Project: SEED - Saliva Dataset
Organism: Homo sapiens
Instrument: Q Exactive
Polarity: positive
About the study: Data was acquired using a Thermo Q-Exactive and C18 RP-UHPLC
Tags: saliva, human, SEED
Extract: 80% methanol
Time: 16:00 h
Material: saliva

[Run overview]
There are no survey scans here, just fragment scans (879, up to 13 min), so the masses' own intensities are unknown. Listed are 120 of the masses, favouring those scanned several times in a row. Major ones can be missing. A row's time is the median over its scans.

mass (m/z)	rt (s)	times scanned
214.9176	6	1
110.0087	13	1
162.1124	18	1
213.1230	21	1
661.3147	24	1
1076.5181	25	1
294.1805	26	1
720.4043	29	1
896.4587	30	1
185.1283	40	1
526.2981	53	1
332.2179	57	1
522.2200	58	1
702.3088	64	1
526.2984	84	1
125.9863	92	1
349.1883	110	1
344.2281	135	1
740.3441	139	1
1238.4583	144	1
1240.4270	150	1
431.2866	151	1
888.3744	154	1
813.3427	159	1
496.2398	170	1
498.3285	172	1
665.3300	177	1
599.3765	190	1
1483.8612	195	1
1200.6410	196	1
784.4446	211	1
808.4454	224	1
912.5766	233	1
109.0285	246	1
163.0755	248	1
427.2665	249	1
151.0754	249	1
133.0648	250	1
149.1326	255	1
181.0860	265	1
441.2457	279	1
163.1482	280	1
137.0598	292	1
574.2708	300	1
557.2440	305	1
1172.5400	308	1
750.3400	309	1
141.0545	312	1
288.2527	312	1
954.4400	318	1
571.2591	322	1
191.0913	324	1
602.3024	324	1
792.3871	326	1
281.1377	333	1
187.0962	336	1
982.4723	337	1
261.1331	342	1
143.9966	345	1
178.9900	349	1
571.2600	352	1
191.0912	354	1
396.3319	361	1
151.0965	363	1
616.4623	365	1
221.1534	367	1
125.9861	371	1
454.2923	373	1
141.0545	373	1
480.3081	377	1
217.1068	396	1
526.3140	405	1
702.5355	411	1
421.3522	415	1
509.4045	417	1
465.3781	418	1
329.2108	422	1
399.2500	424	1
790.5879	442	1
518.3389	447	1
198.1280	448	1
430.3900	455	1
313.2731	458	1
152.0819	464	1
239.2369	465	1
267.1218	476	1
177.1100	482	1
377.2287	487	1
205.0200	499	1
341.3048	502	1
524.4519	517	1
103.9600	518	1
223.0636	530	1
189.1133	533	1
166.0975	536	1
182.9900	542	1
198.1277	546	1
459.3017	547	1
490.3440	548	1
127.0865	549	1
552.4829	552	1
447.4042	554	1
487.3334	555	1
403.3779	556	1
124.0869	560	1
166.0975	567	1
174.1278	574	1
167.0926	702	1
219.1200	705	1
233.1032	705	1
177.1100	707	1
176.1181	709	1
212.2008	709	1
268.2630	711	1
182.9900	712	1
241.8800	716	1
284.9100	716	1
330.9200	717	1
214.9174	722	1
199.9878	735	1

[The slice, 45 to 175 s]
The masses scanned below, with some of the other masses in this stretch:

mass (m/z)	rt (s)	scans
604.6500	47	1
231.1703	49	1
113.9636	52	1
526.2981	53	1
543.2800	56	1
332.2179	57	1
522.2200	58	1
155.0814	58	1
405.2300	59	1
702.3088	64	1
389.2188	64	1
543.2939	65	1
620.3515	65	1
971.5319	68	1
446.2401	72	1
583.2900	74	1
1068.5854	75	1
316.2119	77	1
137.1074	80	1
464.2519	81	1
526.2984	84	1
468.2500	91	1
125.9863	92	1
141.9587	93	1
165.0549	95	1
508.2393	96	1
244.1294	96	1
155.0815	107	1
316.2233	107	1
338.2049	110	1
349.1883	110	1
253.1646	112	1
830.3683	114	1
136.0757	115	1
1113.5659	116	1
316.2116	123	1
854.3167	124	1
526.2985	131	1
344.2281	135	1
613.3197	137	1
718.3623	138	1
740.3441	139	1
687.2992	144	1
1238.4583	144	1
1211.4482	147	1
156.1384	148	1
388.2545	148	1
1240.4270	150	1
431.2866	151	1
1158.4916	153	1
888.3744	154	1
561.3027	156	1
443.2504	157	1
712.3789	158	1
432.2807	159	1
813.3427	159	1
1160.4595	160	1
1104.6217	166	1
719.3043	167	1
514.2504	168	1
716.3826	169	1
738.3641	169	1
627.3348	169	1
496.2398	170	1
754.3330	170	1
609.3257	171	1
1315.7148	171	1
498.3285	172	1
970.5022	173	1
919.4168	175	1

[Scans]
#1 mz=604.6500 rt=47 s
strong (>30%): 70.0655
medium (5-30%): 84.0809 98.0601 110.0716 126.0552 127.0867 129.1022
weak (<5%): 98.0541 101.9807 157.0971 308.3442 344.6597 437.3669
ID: By mass alone: 127.0867 C6H11N2O+, 126.0552 C6H8NO2+, 98.0601 C5H8NO+, 84.0809 C5H10N+, 70.0655 C4H8N+. No confident formula. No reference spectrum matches.

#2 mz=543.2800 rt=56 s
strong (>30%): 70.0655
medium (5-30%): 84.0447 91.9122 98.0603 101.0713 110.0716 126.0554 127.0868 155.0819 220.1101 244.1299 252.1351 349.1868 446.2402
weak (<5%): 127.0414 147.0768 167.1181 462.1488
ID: By mass alone: 155.0819 C7H11N2O2+, 127.0868 C6H11N2O+, 126.0554 C6H8NO2+, 101.0713 C4H9N2O+, 98.0603 C5H8NO+, 84.0447 C4H6NO+, 70.0655 C4H8N+. No confident formula. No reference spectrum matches.

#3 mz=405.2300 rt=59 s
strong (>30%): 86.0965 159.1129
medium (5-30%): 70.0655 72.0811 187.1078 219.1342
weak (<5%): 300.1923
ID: By mass alone: 159.1129 C7H15N2O2+, 86.0965 C5H12N+, 72.0811 C4H10N+, 70.0655 C4H8N+. No confident formula. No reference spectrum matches.

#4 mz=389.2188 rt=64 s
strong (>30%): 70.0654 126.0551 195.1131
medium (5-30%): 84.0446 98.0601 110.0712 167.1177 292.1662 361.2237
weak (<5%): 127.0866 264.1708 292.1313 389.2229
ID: Ion C20H29N4O4+, likely [M+H]+ of C20H28N4O4; structure open. Estimated probability 0.80.
Peaks: 70.0654 = C4H8N+; 84.0446 = C4H6NO+; 98.0601 = C5H8NO+; 110.0712 = C5H8N3+; 126.0551 = C6H8NO2+; 167.1177 = C9H15N2O+; 195.1131 = C10H15N2O2+; 292.1662 = C15H22N3O3+; 361.2237 = C19H29N4O3+; 389.2229 = C20H29N4O4+ precursor
Chance of each structure for C20H28N4O4 [M+H]+: O=C1C2CCCN2C(=O)C2CCCN2C(=O)C2CCCN2C(=O)C2CCCN12 (in silico), p=0.20; other, p=0.80

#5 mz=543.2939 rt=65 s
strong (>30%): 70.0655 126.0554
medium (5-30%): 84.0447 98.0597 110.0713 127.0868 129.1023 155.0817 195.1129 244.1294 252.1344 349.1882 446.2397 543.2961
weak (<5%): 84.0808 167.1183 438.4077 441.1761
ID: By mass alone: 155.0817 C7H11N2O2+, 129.1023 C6H13N2O+, 127.0868 C6H11N2O+, 126.0554 C6H8NO2+, 110.0713 C5H8N3+, 84.0447 C4H6NO+, 70.0655 C4H8N+. No confident formula. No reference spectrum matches.

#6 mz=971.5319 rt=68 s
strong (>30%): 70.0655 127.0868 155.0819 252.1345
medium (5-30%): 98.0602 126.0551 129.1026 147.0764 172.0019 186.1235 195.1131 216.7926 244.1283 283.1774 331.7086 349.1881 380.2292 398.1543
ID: Best ion formula, uncertain: C45H71N12O12+. Estimated probability 0.70. Likely class: Polypeptides.
Peaks: 70.0655 = C4H8N+; 98.0602 = C5H8NO+; 126.0551 = C6H8NO2+; 127.0868 = C6H11N2O+; 129.1026 = C6H13N2O+; 147.0764 = C5H11N2O3+; 155.0819 = C7H11N2O2+; 186.1235 = C8H16N3O2+; 195.1131 = C10H15N2O2+; 244.1283 = C10H18N3O4+; 252.1345 = C12H18N3O3+; 283.1774 = C13H23N4O3+
Chance of each structure for C45H70N12O12 [M+H]+: NCCCCC(NC(=O)CNC(=O)C1CCCN1C(=O)C1CCCN1C(=O)C1CCCN1C(=O)C1CCCN1C(=O)C1CCCN1C(=O)CN)C(=O)N1CCCC1C(=O)NC(CCC(N)=O)C(=O)O (in silico), p=0.11; other, p=0.89

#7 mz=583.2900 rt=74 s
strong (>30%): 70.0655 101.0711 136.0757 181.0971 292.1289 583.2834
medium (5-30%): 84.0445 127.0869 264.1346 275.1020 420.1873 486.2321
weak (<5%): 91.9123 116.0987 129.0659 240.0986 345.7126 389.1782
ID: By mass alone: 136.0757 C8H10NO+, 127.0869 C6H11N2O+, 101.0711 C4H9N2O+, 84.0445 C4H6NO+, 70.0655 C4H8N+. No confident formula. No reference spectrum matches.

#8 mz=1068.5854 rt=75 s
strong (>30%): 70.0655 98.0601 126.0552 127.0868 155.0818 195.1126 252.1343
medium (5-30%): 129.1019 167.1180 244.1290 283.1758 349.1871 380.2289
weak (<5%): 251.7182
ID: By mass alone: 167.1180 C9H15N2O+, 155.0818 C7H11N2O2+, 127.0868 C6H11N2O+, 126.0552 C6H8NO2+, 98.0601 C5H8NO+, 70.0655 C4H8N+. No confident formula. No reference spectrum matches.

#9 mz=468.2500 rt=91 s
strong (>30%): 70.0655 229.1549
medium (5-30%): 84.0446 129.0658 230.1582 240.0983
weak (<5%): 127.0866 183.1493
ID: By mass alone: 129.0658 C5H9N2O2+, 84.0446 C4H6NO+, 70.0655 C4H8N+. Candidate ion formulas, none certain: C26H34N3O5+ 0.26. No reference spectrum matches.

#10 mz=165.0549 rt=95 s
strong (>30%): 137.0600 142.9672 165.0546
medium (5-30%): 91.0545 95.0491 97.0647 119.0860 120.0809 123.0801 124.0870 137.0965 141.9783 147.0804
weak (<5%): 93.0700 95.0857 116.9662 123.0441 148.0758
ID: Losses from the precursor: CO to 137.0600, C2H2O to 123.0441, C2H2O3 to 91.0545. By mass alone: 123.0441 C7H7O2+, 95.0491 C6H7O+, 93.0700 C7H9+, 91.0545 C7H7+. No confident formula. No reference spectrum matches.

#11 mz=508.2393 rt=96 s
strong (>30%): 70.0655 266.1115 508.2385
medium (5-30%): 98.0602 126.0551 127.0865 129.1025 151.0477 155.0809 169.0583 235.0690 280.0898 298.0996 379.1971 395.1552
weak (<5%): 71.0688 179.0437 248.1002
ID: Best ion formula, uncertain: C21H35N5NaO8+. This ion alone may not settle the call. Estimated probability 0.53.
Peaks: 70.0655 = C4H8N+; 98.0602 = C5H8NO+; 126.0551 = C6H8NO2+; 127.0865 = C6H11N2O+; 129.1025 = C6H13N2O+; 151.0477 = C5H8N2NaO2+; 155.0809 = C7H11N2O2+; 169.0583 = C5H10N2NaO3+; 235.0690 = C9H12N2NaO4+; 266.1115 = C10H17N3NaO4+; 508.2385 = C21H35N5NaO8+ precursor

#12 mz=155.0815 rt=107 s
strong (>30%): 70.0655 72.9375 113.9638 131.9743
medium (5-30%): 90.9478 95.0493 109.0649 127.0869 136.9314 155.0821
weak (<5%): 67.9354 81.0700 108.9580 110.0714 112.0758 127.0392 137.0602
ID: Likely Cyclo-prolylglycine, O=C1NCC(=O)N2CCCC12 or a close isomer (C7H10N2O2, [M+H]+). Much of the strong signal is not assigned to this ion.

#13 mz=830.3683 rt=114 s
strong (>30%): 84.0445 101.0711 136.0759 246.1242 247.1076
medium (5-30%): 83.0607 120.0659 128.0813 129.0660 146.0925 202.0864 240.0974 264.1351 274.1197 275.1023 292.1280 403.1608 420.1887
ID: By mass alone: 146.0925 C5H12N3O2+, 136.0759 C8H10NO+, 129.0660 C5H9N2O2+, 128.0813 C5H10N3O+, 120.0659 C4H10NO3+, 101.0711 C4H9N2O+, 84.0445 C4H6NO+, 83.0607 C4H7N2+. No confident formula. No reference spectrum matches.

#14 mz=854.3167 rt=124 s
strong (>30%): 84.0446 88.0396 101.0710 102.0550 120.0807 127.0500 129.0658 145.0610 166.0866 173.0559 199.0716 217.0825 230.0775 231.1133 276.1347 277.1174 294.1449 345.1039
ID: Best ion formula, uncertain: C34H48N9O17+. Estimated probability 0.80.
Peaks: 84.0446 = C4H6NO+; 88.0396 = C3H6NO2+; 101.0710 = C4H9N2O+; 102.0550 = C4H8NO2+; 120.0807 = C8H10N+; 127.0500 = C5H7N2O2+; 129.0658 = C5H9N2O2+; 145.0610 = C5H9N2O3+; 166.0866 = C9H12NO2+; 173.0559 = C6H9N2O4+; 199.0716 = C8H11N2O4+; 231.1133 = C13H15N2O2+; 276.1347 = C14H18N3O3+; 277.1174 = C14H17N2O4+

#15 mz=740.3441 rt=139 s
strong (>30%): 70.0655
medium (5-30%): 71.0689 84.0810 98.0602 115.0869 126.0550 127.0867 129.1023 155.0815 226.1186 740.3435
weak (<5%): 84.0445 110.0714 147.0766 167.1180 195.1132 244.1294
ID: Ion C30H51N7NaO13+, likely [M+Na]+ of C30H51N7O13; structure open. This ion alone may not settle the call. Estimated probability 0.75.
Peaks: 70.0655 = C4H8N+; 84.0445 = C4H6NO+; 84.0810 = C5H10N+; 98.0602 = C5H8NO+; 115.0869 = C5H11N2O+; 126.0550 = C6H8NO2+; 127.0867 = C6H11N2O+; 129.1023 = C6H13N2O+; 155.0815 = C7H11N2O2+; 226.1186 = C10H16N3O3+; 740.3435 = C30H51N7NaO13+ precursor

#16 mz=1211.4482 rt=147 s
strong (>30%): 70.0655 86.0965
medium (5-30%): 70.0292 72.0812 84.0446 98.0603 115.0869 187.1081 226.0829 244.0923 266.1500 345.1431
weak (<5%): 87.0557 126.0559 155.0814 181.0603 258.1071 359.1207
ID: By mass alone: 115.0869 C5H11N2O+, 98.0603 C5H8NO+, 86.0965 C5H12N+, 84.0446 C4H6NO+, 72.0812 C4H10N+, 70.0655 C4H8N+, 70.0292 C3H4NO+. No confident formula. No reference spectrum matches.

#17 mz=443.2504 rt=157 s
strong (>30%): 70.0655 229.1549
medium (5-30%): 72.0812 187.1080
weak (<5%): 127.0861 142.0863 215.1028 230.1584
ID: Ion C20H35N4O7+, likely [M+H]+ of C20H34N4O7; structure open. Estimated probability 1.00.
Peaks: 70.0655 = C4H8N+; 72.0812 = C4H10N+; 187.1080 = C8H15N2O3+; 229.1549 = C11H21N2O3+
Chance of each structure for C20H34N4O7 [M+H]+: CC(C)CC(NC(=O)C1CCCN1C(=O)C(NC(=O)C(N)CC(=O)O)C(C)C)C(=O)O (in silico), p=0.07; CCC(C)C(NC(=O)C1CCCN1C(=O)C(NC(=O)C(N)CC(=O)O)C(C)C)C(=O)O (in silico), p=0.04; other, p=0.89

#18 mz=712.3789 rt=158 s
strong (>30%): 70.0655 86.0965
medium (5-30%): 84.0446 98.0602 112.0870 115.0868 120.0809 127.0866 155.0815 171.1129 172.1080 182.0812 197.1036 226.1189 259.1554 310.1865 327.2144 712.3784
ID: By mass alone: 172.1080 C7H14N3O2+, 171.1129 C8H15N2O2+, 155.0815 C7H11N2O2+, 127.0866 C6H11N2O+, 120.0809 C8H10N+, 115.0868 C5H11N2O+, 112.0870 C5H10N3+, 98.0602 C5H8NO+, 86.0965 C5H12N+, 84.0446 C4H6NO+, 70.0655 C4H8N+. No confident formula. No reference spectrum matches.

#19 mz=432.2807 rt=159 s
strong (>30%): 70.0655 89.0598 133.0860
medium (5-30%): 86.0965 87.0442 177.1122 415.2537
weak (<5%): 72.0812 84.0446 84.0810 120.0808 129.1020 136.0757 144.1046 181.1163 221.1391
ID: Composition C18H42NO10+; not identified further. Estimated probability 1.00. Likely class: Organooxygen compounds.
Peaks: 87.0442 = C4H7O2+; 89.0598 = C4H9O2+; 133.0860 = C6H13O3+; 177.1122 = C8H17O4+; 415.2537 = C18H39O10+

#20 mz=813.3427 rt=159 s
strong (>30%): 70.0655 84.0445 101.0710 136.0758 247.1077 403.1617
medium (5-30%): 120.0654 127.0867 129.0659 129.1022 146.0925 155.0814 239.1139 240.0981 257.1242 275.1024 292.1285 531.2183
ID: By mass alone: 146.0925 C5H12N3O2+, 136.0758 C8H10NO+, 129.1022 C6H13N2O+, 129.0659 C5H9N2O2+, 127.0867 C6H11N2O+, 120.0654 C4H10NO3+, 101.0710 C4H9N2O+, 84.0445 C4H6NO+, 70.0655 C4H8N+. No confident formula. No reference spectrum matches.

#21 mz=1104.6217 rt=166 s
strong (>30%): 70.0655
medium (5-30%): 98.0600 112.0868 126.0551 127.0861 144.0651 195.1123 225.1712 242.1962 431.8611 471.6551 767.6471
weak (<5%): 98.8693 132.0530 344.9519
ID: By mass alone: 144.0651 C6H10NO3+, 126.0551 C6H8NO2+, 112.0868 C5H10N3+, 70.0655 C4H8N+. No confident formula. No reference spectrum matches.

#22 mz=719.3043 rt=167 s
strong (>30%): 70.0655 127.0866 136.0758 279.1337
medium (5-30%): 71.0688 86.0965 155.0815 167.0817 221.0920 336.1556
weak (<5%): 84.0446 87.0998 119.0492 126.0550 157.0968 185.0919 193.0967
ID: Composition C36H43N6O10+; not identified further. Estimated probability 0.98. Likely class: Polypeptides.
Peaks: 70.0655 = C4H8N+; 84.0446 = C4H6NO+; 86.0965 = C5H12N+; 127.0866 = C6H11N2O+; 136.0758 = C8H10NO+; 155.0815 = C7H11N2O2+; 167.0817 = C8H11N2O2+; 185.0919 = C8H13N2O3+; 221.0920 = C11H13N2O3+; 279.1337 = C14H19N2O4+; 336.1556 = C16H22N3O5+

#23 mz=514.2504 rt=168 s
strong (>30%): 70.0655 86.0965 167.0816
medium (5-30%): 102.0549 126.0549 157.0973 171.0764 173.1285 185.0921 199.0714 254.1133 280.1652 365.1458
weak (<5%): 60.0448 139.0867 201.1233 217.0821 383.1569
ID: Ion C22H36N5O9+, likely [M+H]+ of C22H35N5O9; structure open. Estimated probability 0.98. Likely class: Carboxylic acids and derivatives.
Peaks: 60.0448 = C2H6NO+; 70.0655 = C4H8N+; 86.0965 = C5H12N+; 102.0549 = C4H8NO2+; 126.0549 = C6H8NO2+; 157.0973 = C7H13N2O2+; 167.0816 = C8H11N2O2+; 171.0764 = C7H11N2O3+; 173.1285 = C8H17N2O2+; 185.0921 = C8H13N2O3+; 199.0714 = C8H11N2O4+; 201.1233 = C9H17N2O3+; 217.0821 = C8H13N2O5+; 254.1133 = C11H16N3O4+; 280.1652 = C14H22N3O3+; 365.1458 = C16H21N4O6+; 383.1569 = C16H23N4O7+

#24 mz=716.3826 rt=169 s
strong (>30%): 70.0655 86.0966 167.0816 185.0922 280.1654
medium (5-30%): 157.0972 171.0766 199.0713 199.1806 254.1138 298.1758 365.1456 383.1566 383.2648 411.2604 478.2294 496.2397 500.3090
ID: Ion C31H54N7O12+, likely [M+H]+ of C31H53N7O12; structure open. Estimated probability 0.98. Likely class: Polypeptides.
Peaks: 70.0655 = C4H8N+; 86.0966 = C5H12N+; 157.0972 = C7H13N2O2+; 167.0816 = C8H11N2O2+; 171.0766 = C7H11N2O3+; 185.0922 = C8H13N2O3+; 199.0713 = C8H11N2O4+; 199.1806 = C11H23N2O+; 280.1654 = C14H22N3O3+; 298.1758 = C14H24N3O4+

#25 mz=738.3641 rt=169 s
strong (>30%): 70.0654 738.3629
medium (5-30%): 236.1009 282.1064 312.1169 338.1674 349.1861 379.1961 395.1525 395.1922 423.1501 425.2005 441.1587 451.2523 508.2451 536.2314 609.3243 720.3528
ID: Elutes with scan 24, and the two masses fit one molecule, C31H53N7O12, as [M+H]+ there and [M+Na]+ here. That would make the ion C31H53N7NaO12+.
Peaks: 70.0654 = C4H8N+; 236.1009 = C9H15N3NaO3+; 508.2451 = C28H34N3O6+; 720.3528 = C31H51N7NaO11+; 738.3629 = C31H53N7NaO12+ precursor

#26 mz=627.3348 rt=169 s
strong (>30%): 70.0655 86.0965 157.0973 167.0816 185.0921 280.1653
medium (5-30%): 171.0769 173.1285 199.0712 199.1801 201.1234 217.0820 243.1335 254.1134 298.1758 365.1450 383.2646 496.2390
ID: Composition C28H47N6O10+; not identified further. Estimated probability 0.97. Likely class: Carboxylic acids and derivatives.
Peaks: 70.0655 = C4H8N+; 86.0965 = C5H12N+; 157.0973 = C7H13N2O2+; 167.0816 = C8H11N2O2+; 171.0769 = C7H11N2O3+; 173.1285 = C8H17N2O2+; 185.0921 = C8H13N2O3+; 199.0712 = C8H11N2O4+; 199.1801 = C11H23N2O+; 201.1234 = C9H17N2O3+; 217.0820 = C8H13N2O5+; 243.1335 = C11H19N2O4+; 254.1134 = C11H16N3O4+; 280.1653 = C14H22N3O3+; 298.1758 = C14H24N3O4+; 496.2390 = C22H34N5O8+

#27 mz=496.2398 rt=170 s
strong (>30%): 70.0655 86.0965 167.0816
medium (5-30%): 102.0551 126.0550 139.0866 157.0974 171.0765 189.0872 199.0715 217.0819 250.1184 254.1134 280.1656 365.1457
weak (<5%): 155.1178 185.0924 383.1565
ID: Comes out with scan 23, and together they fit one molecule, C22H35N5O9, as [M+H]+ there and [M+H-H2O]+ here. That would make the ion C22H34N5O8+.
Peaks: 70.0655 = C4H8N+; 86.0965 = C5H12N+; 102.0551 = C4H8NO2+; 126.0550 = C6H8NO2+; 139.0866 = C7H11N2O+; 157.0974 = C7H13N2O2+; 167.0816 = C8H11N2O2+; 171.0765 = C7H11N2O3+; 189.0872 = C7H13N2O4+; 199.0715 = C8H11N2O4+; 217.0819 = C8H13N2O5+; 250.1184 = C12H16N3O3+; 254.1134 = C11H16N3O4+; 280.1656 = C14H22N3O3+; 365.1457 = C16H21N4O6+; 383.1565 = C16H23N4O7+

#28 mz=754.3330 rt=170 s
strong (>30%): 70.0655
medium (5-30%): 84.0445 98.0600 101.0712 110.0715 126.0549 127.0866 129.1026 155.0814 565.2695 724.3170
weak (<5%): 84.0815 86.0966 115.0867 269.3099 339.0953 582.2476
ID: By mass alone: 129.1026 C6H13N2O+, 127.0866 C6H11N2O+, 126.0549 C6H8NO2+, 101.0712 C4H9N2O+, 98.0600 C5H8NO+, 84.0445 C4H6NO+, 70.0655 C4H8N+. Candidate ion formulas, none certain: C42H48N3O10+ 0.12. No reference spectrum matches.

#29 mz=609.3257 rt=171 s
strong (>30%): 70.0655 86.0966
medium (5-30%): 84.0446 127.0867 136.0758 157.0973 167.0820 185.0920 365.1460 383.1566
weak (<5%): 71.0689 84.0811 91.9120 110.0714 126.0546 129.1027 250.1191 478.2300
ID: Best ion formula, uncertain: C28H45N6O9+. This ion alone may not settle the call. Estimated probability 0.67.
Peaks: 70.0655 = C4H8N+; 84.0446 = C4H6NO+; 86.0966 = C5H12N+; 127.0867 = C6H11N2O+; 136.0758 = C8H10NO+; 157.0973 = C7H13N2O2+; 167.0820 = C8H11N2O2+; 185.0920 = C8H13N2O3+; 365.1460 = C16H21N4O6+; 383.1566 = C16H23N4O7+

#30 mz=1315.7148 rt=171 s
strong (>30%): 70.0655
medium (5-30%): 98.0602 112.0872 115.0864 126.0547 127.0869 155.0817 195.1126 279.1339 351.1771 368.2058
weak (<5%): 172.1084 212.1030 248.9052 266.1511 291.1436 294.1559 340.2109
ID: By mass alone: 155.0817 C7H11N2O2+, 127.0869 C6H11N2O+, 115.0864 C5H11N2O+, 98.0602 C5H8NO+, 70.0655 C4H8N+. No confident formula. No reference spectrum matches.

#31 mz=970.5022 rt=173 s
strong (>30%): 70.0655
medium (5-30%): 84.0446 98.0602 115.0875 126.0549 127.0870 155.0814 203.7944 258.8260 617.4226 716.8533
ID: By mass alone: 127.0870 C6H11N2O+, 126.0549 C6H8NO2+, 98.0602 C5H8NO+, 84.0446 C4H6NO+, 70.0655 C4H8N+. No confident formula. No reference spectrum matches.

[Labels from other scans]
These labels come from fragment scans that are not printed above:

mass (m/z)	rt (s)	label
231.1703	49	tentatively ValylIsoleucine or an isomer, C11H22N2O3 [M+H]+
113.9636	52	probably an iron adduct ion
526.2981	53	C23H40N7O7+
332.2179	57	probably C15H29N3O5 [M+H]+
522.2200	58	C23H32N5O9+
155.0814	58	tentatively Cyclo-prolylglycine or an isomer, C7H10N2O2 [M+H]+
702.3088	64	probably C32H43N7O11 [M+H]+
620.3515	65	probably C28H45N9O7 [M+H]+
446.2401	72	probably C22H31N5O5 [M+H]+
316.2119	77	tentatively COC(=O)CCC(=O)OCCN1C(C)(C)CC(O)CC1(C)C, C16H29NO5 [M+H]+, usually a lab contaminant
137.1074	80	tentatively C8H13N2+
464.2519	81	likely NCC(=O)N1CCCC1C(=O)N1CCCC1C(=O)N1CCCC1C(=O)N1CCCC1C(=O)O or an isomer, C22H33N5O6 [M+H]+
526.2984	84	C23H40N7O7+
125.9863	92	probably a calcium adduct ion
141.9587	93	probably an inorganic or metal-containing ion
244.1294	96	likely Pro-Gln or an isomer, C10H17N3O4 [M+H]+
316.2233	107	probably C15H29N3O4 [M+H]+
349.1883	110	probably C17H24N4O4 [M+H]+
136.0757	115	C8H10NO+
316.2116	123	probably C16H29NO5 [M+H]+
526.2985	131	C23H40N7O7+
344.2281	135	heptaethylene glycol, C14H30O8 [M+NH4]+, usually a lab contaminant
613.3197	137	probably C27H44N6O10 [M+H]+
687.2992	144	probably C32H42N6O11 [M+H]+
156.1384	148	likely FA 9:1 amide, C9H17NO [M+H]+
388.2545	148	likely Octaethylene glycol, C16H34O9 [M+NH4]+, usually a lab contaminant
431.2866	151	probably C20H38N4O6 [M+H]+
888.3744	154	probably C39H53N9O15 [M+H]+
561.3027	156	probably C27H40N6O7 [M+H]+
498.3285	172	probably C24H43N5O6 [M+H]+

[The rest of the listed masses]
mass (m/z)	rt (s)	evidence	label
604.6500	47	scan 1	unknown
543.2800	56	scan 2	unknown
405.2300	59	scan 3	unknown
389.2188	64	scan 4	probably C20H28N4O4 [M+H]+
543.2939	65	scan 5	unknown
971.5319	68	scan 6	tentatively C45H71N12O12+
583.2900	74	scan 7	unknown
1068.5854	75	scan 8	unknown
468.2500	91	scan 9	unknown
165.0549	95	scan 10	unknown
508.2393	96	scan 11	tentatively C21H35N5NaO8+
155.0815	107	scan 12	likely Cyclo-prolylglycine or an isomer, C7H10N2O2 [M+H]+ (the spectrum may be mixed)
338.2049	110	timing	probably [M+Na]+ of the molecule that gives 316.2233 (C15H29N3O4)
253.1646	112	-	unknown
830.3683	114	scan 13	unknown
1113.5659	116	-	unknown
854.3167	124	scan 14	tentatively C34H48N9O17+
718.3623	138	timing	probably [M+H]+ of the molecule that gives 740.3441 (C30H51N7O13)
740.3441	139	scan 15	probably C30H51N7O13 [M+Na]+
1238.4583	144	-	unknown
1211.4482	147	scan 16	unknown
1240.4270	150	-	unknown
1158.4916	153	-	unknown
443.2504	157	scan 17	probably C20H34N4O7 [M+H]+
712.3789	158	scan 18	unknown
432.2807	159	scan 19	C18H42NO10+
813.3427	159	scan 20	unknown
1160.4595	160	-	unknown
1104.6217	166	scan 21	unknown
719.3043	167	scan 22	C36H43N6O10+
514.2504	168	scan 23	probably C22H35N5O9 [M+H]+
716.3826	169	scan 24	probably C31H53N7O12 [M+H]+
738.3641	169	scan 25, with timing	probably [M+Na]+ of the molecule that gives 716.3826 (C31H53N7O12)
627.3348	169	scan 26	C28H47N6O10+
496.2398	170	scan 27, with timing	probably [M+H-H2O]+ of the molecule that gives 514.2504 (C22H35N5O9)
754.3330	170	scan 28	unknown
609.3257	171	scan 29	tentatively C28H45N6O9+
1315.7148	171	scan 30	unknown
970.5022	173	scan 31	unknown
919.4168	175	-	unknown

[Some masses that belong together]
- At 107 s, 2 masses probably come from one molecule, C15H29N3O4: 316.2233 [M+H]+ and 338.2049 [M+Na]+.
- At 139 s, 2 masses probably come from one molecule, C30H51N7O13: 740.3441 [M+Na]+ and 718.3623 [M+H]+.
- At 168 s, 2 masses probably come from one molecule, C22H35N5O9: 514.2504 [M+H]+ and 496.2398 [M+H-H2O]+.
- At 169 s, 2 masses probably come from one molecule, C31H53N7O12: 716.3826 [M+H]+ and 738.3641 [M+Na]+.